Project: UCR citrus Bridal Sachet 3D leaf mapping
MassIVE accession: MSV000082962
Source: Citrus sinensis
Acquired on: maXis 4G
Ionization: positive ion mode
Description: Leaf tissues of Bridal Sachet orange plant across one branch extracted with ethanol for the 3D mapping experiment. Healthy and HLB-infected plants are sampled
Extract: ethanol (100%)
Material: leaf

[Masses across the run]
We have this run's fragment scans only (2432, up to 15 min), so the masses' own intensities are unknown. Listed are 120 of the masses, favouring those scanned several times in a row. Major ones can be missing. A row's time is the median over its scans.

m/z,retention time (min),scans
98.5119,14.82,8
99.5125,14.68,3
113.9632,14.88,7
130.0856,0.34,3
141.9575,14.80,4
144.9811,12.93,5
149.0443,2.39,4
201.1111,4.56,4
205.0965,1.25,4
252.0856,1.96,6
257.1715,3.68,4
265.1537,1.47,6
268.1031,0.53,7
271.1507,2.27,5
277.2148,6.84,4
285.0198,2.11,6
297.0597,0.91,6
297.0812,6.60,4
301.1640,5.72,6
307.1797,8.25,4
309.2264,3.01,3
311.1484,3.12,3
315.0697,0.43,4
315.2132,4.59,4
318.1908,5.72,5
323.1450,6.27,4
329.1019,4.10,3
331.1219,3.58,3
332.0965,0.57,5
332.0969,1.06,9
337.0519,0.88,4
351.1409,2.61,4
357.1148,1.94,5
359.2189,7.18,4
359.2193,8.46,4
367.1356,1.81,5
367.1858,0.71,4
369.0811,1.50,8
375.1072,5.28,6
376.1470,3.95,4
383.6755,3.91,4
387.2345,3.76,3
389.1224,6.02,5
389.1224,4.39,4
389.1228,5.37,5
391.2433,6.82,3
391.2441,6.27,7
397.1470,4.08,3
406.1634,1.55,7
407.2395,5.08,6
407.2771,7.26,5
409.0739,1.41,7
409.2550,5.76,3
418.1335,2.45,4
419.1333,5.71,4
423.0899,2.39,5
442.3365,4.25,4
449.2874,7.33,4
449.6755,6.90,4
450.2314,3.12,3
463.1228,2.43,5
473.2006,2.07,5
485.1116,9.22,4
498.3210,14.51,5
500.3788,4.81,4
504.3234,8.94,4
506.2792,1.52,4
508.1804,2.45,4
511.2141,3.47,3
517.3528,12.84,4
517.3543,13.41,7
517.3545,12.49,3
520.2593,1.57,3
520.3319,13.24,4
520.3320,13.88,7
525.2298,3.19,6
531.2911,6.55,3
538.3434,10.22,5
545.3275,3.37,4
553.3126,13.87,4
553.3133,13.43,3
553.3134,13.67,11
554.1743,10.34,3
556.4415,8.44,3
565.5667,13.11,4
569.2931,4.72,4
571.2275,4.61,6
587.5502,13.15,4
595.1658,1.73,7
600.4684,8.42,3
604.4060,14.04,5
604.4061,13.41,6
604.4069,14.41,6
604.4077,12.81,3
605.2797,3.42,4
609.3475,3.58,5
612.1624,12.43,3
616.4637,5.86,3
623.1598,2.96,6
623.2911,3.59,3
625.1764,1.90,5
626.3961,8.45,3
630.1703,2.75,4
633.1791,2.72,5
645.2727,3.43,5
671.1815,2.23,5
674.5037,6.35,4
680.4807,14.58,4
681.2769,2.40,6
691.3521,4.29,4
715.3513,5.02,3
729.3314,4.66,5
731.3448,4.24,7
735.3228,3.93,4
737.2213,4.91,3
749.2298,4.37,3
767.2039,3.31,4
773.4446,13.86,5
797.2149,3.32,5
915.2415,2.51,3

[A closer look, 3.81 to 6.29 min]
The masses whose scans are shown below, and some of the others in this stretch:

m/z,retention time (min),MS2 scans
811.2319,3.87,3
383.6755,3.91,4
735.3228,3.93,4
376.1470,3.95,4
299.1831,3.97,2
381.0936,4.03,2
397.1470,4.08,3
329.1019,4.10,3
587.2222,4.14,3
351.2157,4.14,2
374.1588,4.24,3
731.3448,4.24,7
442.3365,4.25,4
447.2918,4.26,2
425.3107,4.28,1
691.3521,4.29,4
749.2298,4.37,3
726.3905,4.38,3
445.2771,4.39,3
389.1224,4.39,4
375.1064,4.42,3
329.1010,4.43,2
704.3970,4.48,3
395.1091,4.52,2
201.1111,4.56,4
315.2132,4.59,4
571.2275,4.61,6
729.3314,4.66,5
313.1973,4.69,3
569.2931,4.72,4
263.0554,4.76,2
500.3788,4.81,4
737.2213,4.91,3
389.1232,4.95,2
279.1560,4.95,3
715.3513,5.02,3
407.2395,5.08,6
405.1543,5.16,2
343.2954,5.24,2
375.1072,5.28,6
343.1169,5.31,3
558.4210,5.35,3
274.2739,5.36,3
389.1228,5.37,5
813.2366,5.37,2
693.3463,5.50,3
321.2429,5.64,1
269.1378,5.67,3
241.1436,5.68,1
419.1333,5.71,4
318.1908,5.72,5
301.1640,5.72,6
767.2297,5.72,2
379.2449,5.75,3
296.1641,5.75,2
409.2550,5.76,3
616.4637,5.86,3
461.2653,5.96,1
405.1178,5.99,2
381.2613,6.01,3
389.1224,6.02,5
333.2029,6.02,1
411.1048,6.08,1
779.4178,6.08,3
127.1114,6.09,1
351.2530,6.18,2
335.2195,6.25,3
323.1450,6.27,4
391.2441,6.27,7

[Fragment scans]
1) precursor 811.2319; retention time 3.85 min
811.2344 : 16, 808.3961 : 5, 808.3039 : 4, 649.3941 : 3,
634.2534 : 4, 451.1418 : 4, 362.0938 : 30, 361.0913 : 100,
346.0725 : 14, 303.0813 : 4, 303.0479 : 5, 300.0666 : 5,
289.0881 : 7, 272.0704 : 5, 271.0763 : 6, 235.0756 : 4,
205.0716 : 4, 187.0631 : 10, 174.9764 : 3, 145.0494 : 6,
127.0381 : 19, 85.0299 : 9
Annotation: Ion formula probably C36H43O21+.
Annotated peaks: m/z 127.0381 C6H7O3+; m/z 145.0494 C6H9O4+; m/z 205.0716 C8H13O6+; m/z 235.0756 C16H11O2+; m/z 271.0763 C19H11O2+; m/z 289.0881 C12H17O8+; m/z 303.0479 C15H11O7+; m/z 361.0913 C18H17O8+; m/z 451.1418 C18H27O13+; m/z 811.2344 C36H43O21+ precursor

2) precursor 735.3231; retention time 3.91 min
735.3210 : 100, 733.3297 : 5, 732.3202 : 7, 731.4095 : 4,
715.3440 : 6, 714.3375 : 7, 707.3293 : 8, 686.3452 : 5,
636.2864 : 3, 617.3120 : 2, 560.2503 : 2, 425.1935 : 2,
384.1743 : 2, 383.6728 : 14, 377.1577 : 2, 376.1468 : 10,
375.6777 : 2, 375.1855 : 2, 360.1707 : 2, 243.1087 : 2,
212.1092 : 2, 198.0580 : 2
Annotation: Ion formula probably C37H44N8NaO7+. A better scan would help confirm this.

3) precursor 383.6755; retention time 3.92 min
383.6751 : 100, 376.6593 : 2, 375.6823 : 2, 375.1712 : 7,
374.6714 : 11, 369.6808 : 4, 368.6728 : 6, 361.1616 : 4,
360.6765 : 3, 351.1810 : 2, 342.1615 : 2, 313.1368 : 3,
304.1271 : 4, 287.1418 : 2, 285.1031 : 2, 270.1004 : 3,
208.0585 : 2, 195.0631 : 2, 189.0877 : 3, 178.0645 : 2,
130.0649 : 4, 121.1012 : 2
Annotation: Low-mass fragments fit 130.0649 C9H8N+, 121.1012 C9H13+. No formula scored well. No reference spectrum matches.

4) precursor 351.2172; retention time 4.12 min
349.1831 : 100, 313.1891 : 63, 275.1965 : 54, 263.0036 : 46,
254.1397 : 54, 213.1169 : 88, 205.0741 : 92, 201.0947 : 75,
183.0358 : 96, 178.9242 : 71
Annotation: Ion formula probably C20H31O5+. A better scan would help confirm this.

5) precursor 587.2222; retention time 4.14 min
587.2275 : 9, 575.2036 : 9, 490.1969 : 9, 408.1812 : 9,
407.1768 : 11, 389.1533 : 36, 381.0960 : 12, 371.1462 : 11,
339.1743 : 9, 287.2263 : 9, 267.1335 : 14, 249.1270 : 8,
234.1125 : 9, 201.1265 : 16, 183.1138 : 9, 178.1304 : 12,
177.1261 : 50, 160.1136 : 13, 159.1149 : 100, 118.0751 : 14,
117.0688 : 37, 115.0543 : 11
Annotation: Low-mass fragments fit 115.0543 C9H7+. No formula scored well. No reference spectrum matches.

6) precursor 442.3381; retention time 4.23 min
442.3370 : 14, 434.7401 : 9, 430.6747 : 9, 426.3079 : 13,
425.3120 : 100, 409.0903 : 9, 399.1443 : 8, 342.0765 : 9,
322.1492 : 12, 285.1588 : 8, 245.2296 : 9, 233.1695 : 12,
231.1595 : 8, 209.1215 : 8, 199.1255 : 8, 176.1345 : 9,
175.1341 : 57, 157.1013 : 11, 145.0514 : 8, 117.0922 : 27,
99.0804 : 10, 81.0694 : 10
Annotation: Ion formula probably C21H48NO8+. A better scan would help confirm this.
Annotated peaks: m/z 81.0694 C6H9+; m/z 99.0804 C6H11O+; m/z 157.1013 C12H13+; m/z 231.1595 C12H23O4+; m/z 425.3120 C21H45O8+; m/z 426.3079 C20H44NO8+; m/z 442.3370 C21H48NO8+ precursor

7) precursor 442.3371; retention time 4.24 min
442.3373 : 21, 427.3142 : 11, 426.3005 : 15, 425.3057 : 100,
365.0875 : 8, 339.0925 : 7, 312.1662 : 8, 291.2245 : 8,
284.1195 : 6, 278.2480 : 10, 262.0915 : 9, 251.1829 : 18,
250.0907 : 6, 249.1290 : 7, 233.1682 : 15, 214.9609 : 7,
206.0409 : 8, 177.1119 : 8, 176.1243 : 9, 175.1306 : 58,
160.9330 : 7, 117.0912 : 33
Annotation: Tentatively PPG (7), CC(O)COC(C)COC(C)COC(C)COC(C)COC(C)COC(C)CO or a related isomer (C21H44O8, [M+NH4]+). Likely class: Organooxygen compounds. A better scan would help confirm this.
Annotated peaks: m/z 117.0912 C6H13O2+; m/z 175.1306 C9H19O3+; m/z 177.1119 C8H17O4+; m/z 251.1829 C12H27O5+; m/z 278.2480 C18H32NO+; m/z 425.3057 C21H45O8+; m/z 426.3005 C20H44NO8+; m/z 442.3373 C21H48NO8+ precursor
Candidates for C21H44O8 [M+NH4]+, with the chance of each: PPG (7), CC(O)COC(C)COC(C)COC(C)COC(C)COC(C)COC(C)CO (0.21); OCCCOCCCOCCCOCCCOCCCOCCCOCCCO (0.09); CC(O)COCC(C)OCC(C)OCC(C)OCC(C)OCC(C)OCC(C)O (0.04); none of these (0.66)

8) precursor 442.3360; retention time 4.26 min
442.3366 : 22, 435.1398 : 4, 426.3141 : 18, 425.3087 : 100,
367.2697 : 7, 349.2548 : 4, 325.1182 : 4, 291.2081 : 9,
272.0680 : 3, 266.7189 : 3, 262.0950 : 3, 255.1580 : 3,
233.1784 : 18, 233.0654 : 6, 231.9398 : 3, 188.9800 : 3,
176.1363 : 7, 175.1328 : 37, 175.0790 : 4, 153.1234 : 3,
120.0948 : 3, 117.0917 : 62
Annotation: Tentatively PPG (7), CC(O)COC(C)COC(C)COC(C)COC(C)COC(C)COC(C)CO or a related isomer (C21H44O8, [M+NH4]+). Likely class: Organooxygen compounds.
Annotated peaks: m/z 117.0917 C6H13O2+; m/z 175.1328 C9H19O3+; m/z 367.2697 C18H39O7+; m/z 425.3087 C21H45O8+; m/z 442.3366 C21H48NO8+ precursor
Candidates for C21H44O8 [M+NH4]+, with the chance of each: PPG (7), CC(O)COC(C)COC(C)COC(C)COC(C)COC(C)COC(C)CO (0.22); OCCCOCCCOCCCOCCCOCCCOCCCOCCCO (0.10); CC(O)COCC(C)OCC(C)OCC(C)OCC(C)OCC(C)OCC(C)O (0.05); none of these (0.63)

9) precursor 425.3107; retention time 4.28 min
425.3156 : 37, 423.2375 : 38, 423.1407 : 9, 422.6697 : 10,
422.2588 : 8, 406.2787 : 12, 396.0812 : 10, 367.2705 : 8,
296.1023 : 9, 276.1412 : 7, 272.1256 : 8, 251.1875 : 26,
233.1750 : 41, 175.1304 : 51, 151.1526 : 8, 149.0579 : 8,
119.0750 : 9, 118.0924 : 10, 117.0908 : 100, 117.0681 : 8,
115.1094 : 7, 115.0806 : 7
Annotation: Comes out with scan 7, and the two masses fit one molecule, C21H44O8, as [M+NH4]+ there and [M+H]+ here. Tentatively PPG (7), CC(O)COC(C)COC(C)COC(C)COC(C)COC(C)COC(C)CO (C21H44O8, [M+H]+).

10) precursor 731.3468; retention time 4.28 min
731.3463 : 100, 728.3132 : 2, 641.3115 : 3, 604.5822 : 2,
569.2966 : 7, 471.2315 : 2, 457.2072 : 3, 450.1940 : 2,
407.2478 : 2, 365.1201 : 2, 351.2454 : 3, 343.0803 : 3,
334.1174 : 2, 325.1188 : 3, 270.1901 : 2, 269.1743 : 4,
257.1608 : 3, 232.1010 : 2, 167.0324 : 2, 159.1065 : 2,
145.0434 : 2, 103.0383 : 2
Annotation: Precursor loses C6H10O5 to 569.2966. Low-mass fragments fit 103.0383 C4H7O3+. No formula scored well. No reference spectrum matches.

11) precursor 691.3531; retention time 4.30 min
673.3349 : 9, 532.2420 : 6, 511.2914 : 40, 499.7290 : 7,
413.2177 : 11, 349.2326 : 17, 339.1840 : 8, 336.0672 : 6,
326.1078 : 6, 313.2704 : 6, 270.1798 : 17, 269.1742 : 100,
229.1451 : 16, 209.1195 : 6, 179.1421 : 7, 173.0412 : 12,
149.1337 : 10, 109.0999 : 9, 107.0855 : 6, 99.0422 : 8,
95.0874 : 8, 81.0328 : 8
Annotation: Ion formula probably C33H55O15+. This spectrum alone may not be enough to confirm it.
Annotated peaks: m/z 81.0328 C5H5O+; m/z 99.0422 C5H7O2+; m/z 107.0855 C8H11+; m/z 109.0999 C8H13+; m/z 179.1421 C12H19O+; m/z 269.1742 C15H25O4+; m/z 313.2704 C19H37O3+; m/z 349.2326 C21H33O4+; m/z 413.2177 C21H33O8+; m/z 511.2914 C27H43O9+; m/z 673.3349 C33H53O14+

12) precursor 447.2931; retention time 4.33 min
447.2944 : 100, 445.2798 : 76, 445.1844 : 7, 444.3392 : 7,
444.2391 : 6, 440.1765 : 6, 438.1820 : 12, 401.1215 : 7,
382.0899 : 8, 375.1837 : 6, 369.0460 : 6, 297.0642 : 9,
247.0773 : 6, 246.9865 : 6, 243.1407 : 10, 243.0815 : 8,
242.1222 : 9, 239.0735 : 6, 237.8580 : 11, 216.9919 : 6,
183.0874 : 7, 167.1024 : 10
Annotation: Comes out with scan 7, and the two masses fit one molecule, C21H44O8, as [M+NH4]+ there and [M+Na]+ here. So this ion is probably C21H44NaO8+.

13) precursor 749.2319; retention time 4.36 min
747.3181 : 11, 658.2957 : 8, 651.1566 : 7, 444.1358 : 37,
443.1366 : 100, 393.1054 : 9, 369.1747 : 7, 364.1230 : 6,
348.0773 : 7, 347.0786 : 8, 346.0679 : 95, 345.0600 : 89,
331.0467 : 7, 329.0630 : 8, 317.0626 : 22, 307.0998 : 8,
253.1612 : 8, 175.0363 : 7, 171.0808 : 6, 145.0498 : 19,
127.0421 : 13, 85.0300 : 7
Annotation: Ion formula probably C35H41O18+.
Annotated peaks: m/z 145.0498 C6H9O4+; m/z 171.0808 C12H11O+; m/z 253.1612 C11H25O6+; m/z 307.0998 C12H19O9+; m/z 317.0626 C16H13O7+; m/z 329.0630 C17H13O7+; m/z 345.0600 C17H13O8+; m/z 347.0786 C10H19O13+; m/z 369.1747 C15H29O10+; m/z 443.1366 C16H27O14+; m/z 651.1566 C29H31O17+

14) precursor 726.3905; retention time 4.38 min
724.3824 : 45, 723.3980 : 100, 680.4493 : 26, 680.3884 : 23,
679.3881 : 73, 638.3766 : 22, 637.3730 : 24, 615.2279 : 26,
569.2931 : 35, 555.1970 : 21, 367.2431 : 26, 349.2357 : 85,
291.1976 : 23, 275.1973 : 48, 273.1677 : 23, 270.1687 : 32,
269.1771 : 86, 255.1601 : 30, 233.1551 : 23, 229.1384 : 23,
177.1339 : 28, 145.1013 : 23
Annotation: Low-mass fragments fit 145.1013 C11H13+. No formula scored well. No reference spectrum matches.

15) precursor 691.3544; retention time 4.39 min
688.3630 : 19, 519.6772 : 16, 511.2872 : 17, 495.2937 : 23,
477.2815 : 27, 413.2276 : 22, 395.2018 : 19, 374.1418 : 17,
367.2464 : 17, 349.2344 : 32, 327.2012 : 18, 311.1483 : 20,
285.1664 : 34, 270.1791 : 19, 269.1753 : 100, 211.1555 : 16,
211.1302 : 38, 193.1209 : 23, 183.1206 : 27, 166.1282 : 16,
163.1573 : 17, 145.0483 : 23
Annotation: Precursor loses C6H12O6 to 511.2872, C12H20O10 to 367.2464. No formula scored well. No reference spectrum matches.

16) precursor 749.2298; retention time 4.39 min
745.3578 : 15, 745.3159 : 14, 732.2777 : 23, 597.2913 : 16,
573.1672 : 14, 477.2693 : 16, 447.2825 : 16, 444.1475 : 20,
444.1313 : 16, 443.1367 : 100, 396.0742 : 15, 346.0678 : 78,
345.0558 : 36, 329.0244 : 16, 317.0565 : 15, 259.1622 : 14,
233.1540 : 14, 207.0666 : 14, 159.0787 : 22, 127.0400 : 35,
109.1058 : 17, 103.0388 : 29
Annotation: Ion formula probably C33H42NaO18+. A better scan would help confirm this.
Annotated peaks: m/z 103.0388 C4H7O3+; m/z 127.0400 C6H7O3+; m/z 233.1540 C15H21O2+

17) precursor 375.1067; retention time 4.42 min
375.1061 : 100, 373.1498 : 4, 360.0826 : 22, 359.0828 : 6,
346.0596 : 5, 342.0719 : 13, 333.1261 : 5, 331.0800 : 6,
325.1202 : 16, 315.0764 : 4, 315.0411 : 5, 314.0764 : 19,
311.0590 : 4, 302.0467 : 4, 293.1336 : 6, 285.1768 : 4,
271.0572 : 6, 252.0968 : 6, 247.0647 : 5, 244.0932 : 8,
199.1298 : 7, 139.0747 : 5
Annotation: Ion formula probably C19H19O8+.

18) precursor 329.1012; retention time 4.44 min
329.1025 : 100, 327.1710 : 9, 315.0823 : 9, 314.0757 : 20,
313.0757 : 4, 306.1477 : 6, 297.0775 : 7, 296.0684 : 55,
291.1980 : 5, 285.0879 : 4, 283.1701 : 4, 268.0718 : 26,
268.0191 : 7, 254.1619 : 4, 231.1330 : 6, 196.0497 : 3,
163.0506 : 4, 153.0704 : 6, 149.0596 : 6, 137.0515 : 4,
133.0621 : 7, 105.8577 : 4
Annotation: Likely formula C18H16O6 ([M+H]+, ion C18H17O6+).
Annotated peaks: m/z 149.0596 C9H9O2+; m/z 153.0704 C12H9+; m/z 297.0775 C17H13O5+; m/z 315.0823 C17H15O6+; m/z 329.1025 C18H17O6+ precursor

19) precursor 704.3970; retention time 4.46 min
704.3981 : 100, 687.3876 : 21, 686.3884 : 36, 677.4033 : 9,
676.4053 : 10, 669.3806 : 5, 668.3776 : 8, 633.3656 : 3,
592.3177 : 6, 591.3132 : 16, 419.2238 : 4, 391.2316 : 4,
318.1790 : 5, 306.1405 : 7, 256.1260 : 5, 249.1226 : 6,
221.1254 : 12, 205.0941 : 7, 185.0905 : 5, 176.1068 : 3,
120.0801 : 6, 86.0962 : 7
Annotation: Likely formula C34H53N7O9 ([M+H]+, ion C34H54N7O9+). Likely class: Carboxylic acids and derivatives. A better scan would help confirm this.
Annotated peaks: m/z 86.0962 C5H12N+; m/z 120.0801 C8H10N+; m/z 176.1068 C11H14NO+; m/z 185.0905 C8H13N2O3+; m/z 249.1226 C13H17N2O3+; m/z 306.1405 C10H20N5O6+; m/z 668.3776 C34H50N7O7+; m/z 676.4053 C33H54N7O8+; m/z 686.3884 C34H52N7O8+; m/z 704.3981 C34H54N7O9+ precursor

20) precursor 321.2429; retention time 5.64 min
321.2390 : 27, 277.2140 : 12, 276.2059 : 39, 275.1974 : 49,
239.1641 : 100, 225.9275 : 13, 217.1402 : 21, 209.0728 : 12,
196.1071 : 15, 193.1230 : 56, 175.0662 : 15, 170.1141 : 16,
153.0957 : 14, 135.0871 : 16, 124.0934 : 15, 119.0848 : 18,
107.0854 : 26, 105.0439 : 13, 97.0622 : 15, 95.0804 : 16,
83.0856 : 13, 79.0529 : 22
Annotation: The ion is C20H33O3+.
Annotated peaks: m/z 79.0529 C6H7+; m/z 83.0856 C6H11+; m/z 107.0854 C8H11+; m/z 119.0848 C9H11+; m/z 193.1230 C12H17O2+; m/z 239.1641 C14H23O3+; m/z 275.1974 C18H27O2+; m/z 277.2140 C18H29O2+; m/z 321.2390 C20H33O3+ precursor

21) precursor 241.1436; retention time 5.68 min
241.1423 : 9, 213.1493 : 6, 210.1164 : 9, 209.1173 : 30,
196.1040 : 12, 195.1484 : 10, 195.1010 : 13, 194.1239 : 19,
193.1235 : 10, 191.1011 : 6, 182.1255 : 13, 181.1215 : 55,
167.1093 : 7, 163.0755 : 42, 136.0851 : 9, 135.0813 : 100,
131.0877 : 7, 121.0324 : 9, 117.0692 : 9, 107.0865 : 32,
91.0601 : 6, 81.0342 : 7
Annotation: Likely formula C13H20O4 ([M+H]+, ion C13H21O4+).
Annotated peaks: m/z 81.0342 C5H5O+; m/z 107.0865 C8H11+; m/z 117.0692 C9H9+; m/z 135.0813 C9H11O+; m/z 163.0755 C10H11O2+; m/z 181.1215 C11H17O2+; m/z 193.1235 C12H17O2+; m/z 195.1010 C11H15O3+; m/z 209.1173 C12H17O3+; m/z 213.1493 C12H21O3+; m/z 241.1423 C13H21O4+ precursor

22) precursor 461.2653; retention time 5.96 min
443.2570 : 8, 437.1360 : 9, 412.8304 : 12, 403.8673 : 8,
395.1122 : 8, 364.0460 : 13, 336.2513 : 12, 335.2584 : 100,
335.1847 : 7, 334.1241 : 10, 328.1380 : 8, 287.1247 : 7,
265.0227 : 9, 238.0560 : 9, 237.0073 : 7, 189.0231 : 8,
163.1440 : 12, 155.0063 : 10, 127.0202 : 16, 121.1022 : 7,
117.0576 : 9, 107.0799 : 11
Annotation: Likely formula C23H41O7P ([M+H]+, ion C23H42O7P+). A better scan would help confirm this.
Annotated peaks: m/z 121.1022 C9H13+; m/z 287.1247 C10H24O7P+; m/z 335.2584 C21H35O3+; m/z 443.2570 C23H40O6P+
Candidates for C23H41O7P [M+H]+, with the chance of each: CCC=CCC=CCC=CCCCCCCCC(=O)OCC(O)COP(=O)(O)OCC (0.27); CCCCCC=CCC=CCC=CCCCCC(=O)OCC(O)COP(=O)(O)OCC (0.14); none of these (0.59)

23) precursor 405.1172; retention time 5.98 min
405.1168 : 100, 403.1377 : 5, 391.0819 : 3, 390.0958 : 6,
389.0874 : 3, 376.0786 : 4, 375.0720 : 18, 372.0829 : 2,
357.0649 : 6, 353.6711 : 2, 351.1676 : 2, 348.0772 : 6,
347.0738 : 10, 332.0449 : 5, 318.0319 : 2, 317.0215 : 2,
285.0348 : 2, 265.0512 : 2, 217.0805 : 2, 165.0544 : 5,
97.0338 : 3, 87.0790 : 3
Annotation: Likely formula C20H20O9 ([M+H]+, ion C20H21O9+). Likely class: Flavonoids.
Annotated peaks: m/z 87.0790 C5H11O+; m/z 165.0544 C9H9O3+; m/z 347.0738 C17H15O8+; m/z 375.0720 C18H15O9+; m/z 389.0874 C19H17O9+; m/z 405.1168 C20H21O9+ precursor

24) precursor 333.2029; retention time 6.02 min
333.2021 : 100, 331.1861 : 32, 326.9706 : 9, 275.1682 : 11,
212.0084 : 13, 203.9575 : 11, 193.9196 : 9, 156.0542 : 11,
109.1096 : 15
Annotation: Ion formula probably C20H29O4+. A better scan would help confirm this.

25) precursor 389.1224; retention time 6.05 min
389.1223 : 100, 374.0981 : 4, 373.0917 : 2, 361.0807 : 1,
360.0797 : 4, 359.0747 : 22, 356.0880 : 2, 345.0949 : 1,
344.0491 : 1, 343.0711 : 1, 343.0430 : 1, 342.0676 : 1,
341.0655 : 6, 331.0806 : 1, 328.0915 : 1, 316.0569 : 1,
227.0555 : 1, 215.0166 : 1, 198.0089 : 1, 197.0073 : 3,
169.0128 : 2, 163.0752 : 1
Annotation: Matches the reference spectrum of 5-Demethylnobiletin. Formula C20H20O8, ion [M+H]+, structure COc1ccc(-c2cc(=O)c3c(O)c(OC)c(OC)c(OC)c3o2)cc1OC. Compound class: Flavonoids.
Annotated peaks: m/z 163.0752 C10H11O2+; m/z 169.0128 C7H5O5+; m/z 197.0073 C8H5O6+; m/z 215.0166 C8H7O7+; m/z 227.0555 C10H11O6+; m/z 331.0806 C17H15O7+; m/z 341.0655 C18H13O7+; m/z 345.0949 C18H17O7+; m/z 359.0747 C18H15O8+; m/z 373.0917 C19H17O8+; m/z 389.1223 C20H21O8+ precursor

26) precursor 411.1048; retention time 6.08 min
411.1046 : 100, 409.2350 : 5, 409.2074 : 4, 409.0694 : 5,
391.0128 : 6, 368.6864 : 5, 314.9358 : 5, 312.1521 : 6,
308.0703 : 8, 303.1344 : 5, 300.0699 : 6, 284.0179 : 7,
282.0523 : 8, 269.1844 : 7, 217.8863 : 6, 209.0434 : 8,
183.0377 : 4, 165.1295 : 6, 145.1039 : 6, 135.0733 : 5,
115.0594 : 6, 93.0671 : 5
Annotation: Elutes with scan 25, and the two masses fit one molecule, C20H20O8, as [M+H]+ there and [M+Na]+ here. That would make the ion C20H20NaO8+.

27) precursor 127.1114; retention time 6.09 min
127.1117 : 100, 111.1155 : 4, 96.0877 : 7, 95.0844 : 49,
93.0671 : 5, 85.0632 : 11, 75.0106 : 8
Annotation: The ion is C8H15O+. Likely class: Organooxygen compounds. A better scan would help confirm this.
Annotated peaks: m/z 85.0632 C5H9O+; m/z 95.0844 C7H11+; m/z 127.1117 C8H15O+ precursor

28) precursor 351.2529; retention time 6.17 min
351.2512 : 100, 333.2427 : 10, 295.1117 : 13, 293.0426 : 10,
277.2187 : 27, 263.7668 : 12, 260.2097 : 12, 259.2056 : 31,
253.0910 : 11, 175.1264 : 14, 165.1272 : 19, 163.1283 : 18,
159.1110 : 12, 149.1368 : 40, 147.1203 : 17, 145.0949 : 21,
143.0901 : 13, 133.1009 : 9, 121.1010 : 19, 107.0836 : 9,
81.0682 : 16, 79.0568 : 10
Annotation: Ion formula probably C21H35O4+.

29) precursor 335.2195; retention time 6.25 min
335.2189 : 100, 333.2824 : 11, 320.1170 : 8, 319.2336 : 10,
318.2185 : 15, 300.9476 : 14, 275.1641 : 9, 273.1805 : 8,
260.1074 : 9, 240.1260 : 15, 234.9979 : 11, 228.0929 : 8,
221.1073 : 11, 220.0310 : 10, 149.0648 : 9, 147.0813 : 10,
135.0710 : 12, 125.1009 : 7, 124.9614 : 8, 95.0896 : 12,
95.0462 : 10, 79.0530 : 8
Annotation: Ion formula probably C18H32NaO4+. A better scan would help confirm this.

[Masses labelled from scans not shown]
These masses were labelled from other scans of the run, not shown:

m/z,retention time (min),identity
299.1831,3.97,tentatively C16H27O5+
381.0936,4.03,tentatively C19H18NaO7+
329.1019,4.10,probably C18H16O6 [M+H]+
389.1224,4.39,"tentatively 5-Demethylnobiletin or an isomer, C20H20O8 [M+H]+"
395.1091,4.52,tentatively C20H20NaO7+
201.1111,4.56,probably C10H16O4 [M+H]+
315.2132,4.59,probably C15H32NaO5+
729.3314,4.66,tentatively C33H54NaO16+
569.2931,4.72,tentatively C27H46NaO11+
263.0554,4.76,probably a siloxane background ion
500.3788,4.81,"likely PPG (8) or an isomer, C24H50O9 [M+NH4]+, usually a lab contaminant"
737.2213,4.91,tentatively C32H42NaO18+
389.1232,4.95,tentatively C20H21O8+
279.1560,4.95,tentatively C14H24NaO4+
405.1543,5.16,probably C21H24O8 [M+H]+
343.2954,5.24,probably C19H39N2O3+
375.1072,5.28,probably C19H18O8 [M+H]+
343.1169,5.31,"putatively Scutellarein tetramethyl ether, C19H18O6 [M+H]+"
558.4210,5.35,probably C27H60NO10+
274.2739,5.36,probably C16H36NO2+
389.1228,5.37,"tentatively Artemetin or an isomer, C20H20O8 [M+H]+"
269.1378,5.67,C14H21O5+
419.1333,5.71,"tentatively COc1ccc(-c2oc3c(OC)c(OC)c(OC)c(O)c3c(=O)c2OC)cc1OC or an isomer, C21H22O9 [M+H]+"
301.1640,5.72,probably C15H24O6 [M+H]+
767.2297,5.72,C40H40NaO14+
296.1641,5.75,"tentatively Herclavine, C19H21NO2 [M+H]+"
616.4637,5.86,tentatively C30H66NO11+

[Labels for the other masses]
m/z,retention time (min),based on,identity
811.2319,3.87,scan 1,tentatively C36H43O21+
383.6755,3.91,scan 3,unknown
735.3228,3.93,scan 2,tentatively C37H44N8NaO7+
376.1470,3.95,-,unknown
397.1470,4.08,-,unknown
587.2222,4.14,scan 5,unknown
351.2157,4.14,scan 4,tentatively C20H31O5+
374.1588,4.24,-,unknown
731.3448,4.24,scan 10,unknown
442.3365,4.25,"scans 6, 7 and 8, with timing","probably [M+NH4]+ of the molecule that gives 425.3107 (tentatively PPG (7)), usually a lab contaminant"
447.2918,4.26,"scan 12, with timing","probably [M+Na]+ of the molecule that gives 425.3107 (tentatively PPG (7)), usually a lab contaminant"
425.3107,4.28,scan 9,"tentatively PPG (7), C21H44O8 [M+H]+, usually a lab contaminant"
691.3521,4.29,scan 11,tentatively C33H55O15+
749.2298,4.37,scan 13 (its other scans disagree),tentatively C35H41O18+
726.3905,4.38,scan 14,unknown
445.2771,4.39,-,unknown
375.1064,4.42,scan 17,tentatively C19H19O8+
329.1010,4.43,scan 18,probably C18H16O6 [M+H]+
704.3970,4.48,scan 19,probably C34H53N7O9 [M+H]+
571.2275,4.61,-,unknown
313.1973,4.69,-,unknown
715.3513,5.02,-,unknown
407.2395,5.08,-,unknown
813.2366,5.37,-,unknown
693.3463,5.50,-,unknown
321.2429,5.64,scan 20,C20H33O3+
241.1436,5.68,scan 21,probably C13H20O4 [M+H]+
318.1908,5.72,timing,probably [M+NH4]+ of the molecule that gives 301.1640 (C15H24O6)
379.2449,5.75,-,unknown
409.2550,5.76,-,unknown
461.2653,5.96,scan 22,probably C23H41O7P [M+H]+
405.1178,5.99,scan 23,probably C20H20O9 [M+H]+
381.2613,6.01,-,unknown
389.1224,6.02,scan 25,"putatively 5-Demethylnobiletin, C20H20O8 [M+H]+"
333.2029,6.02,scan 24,tentatively C20H29O4+
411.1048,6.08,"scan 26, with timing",probably [M+Na]+ of the molecule that gives 389.1224 (putatively 5-Demethylnobiletin)
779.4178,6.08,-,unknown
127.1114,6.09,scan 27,probably C8H15O+
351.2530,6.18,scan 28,tentatively C21H35O4+
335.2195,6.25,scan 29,tentatively C18H32NaO4+
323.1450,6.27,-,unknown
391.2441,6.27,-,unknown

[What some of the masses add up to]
- At 4.28 min, 3 masses probably come from one molecule, tentatively PPG (7) (C21H44O8), usually a lab contaminant: 425.3107 [M+H]+, 447.2918 [M+Na]+ and 442.3365 [M+NH4]+.
- At 5.72 min, 2 masses probably come from one molecule, C15H24O6: 301.1640 [M+H]+ and 318.1908 [M+NH4]+.
- At 6.02 min, 2 masses probably come from one molecule, putatively 5-Demethylnobiletin (C20H20O8): 389.1224 [M+H]+ and 411.1048 [M+Na]+.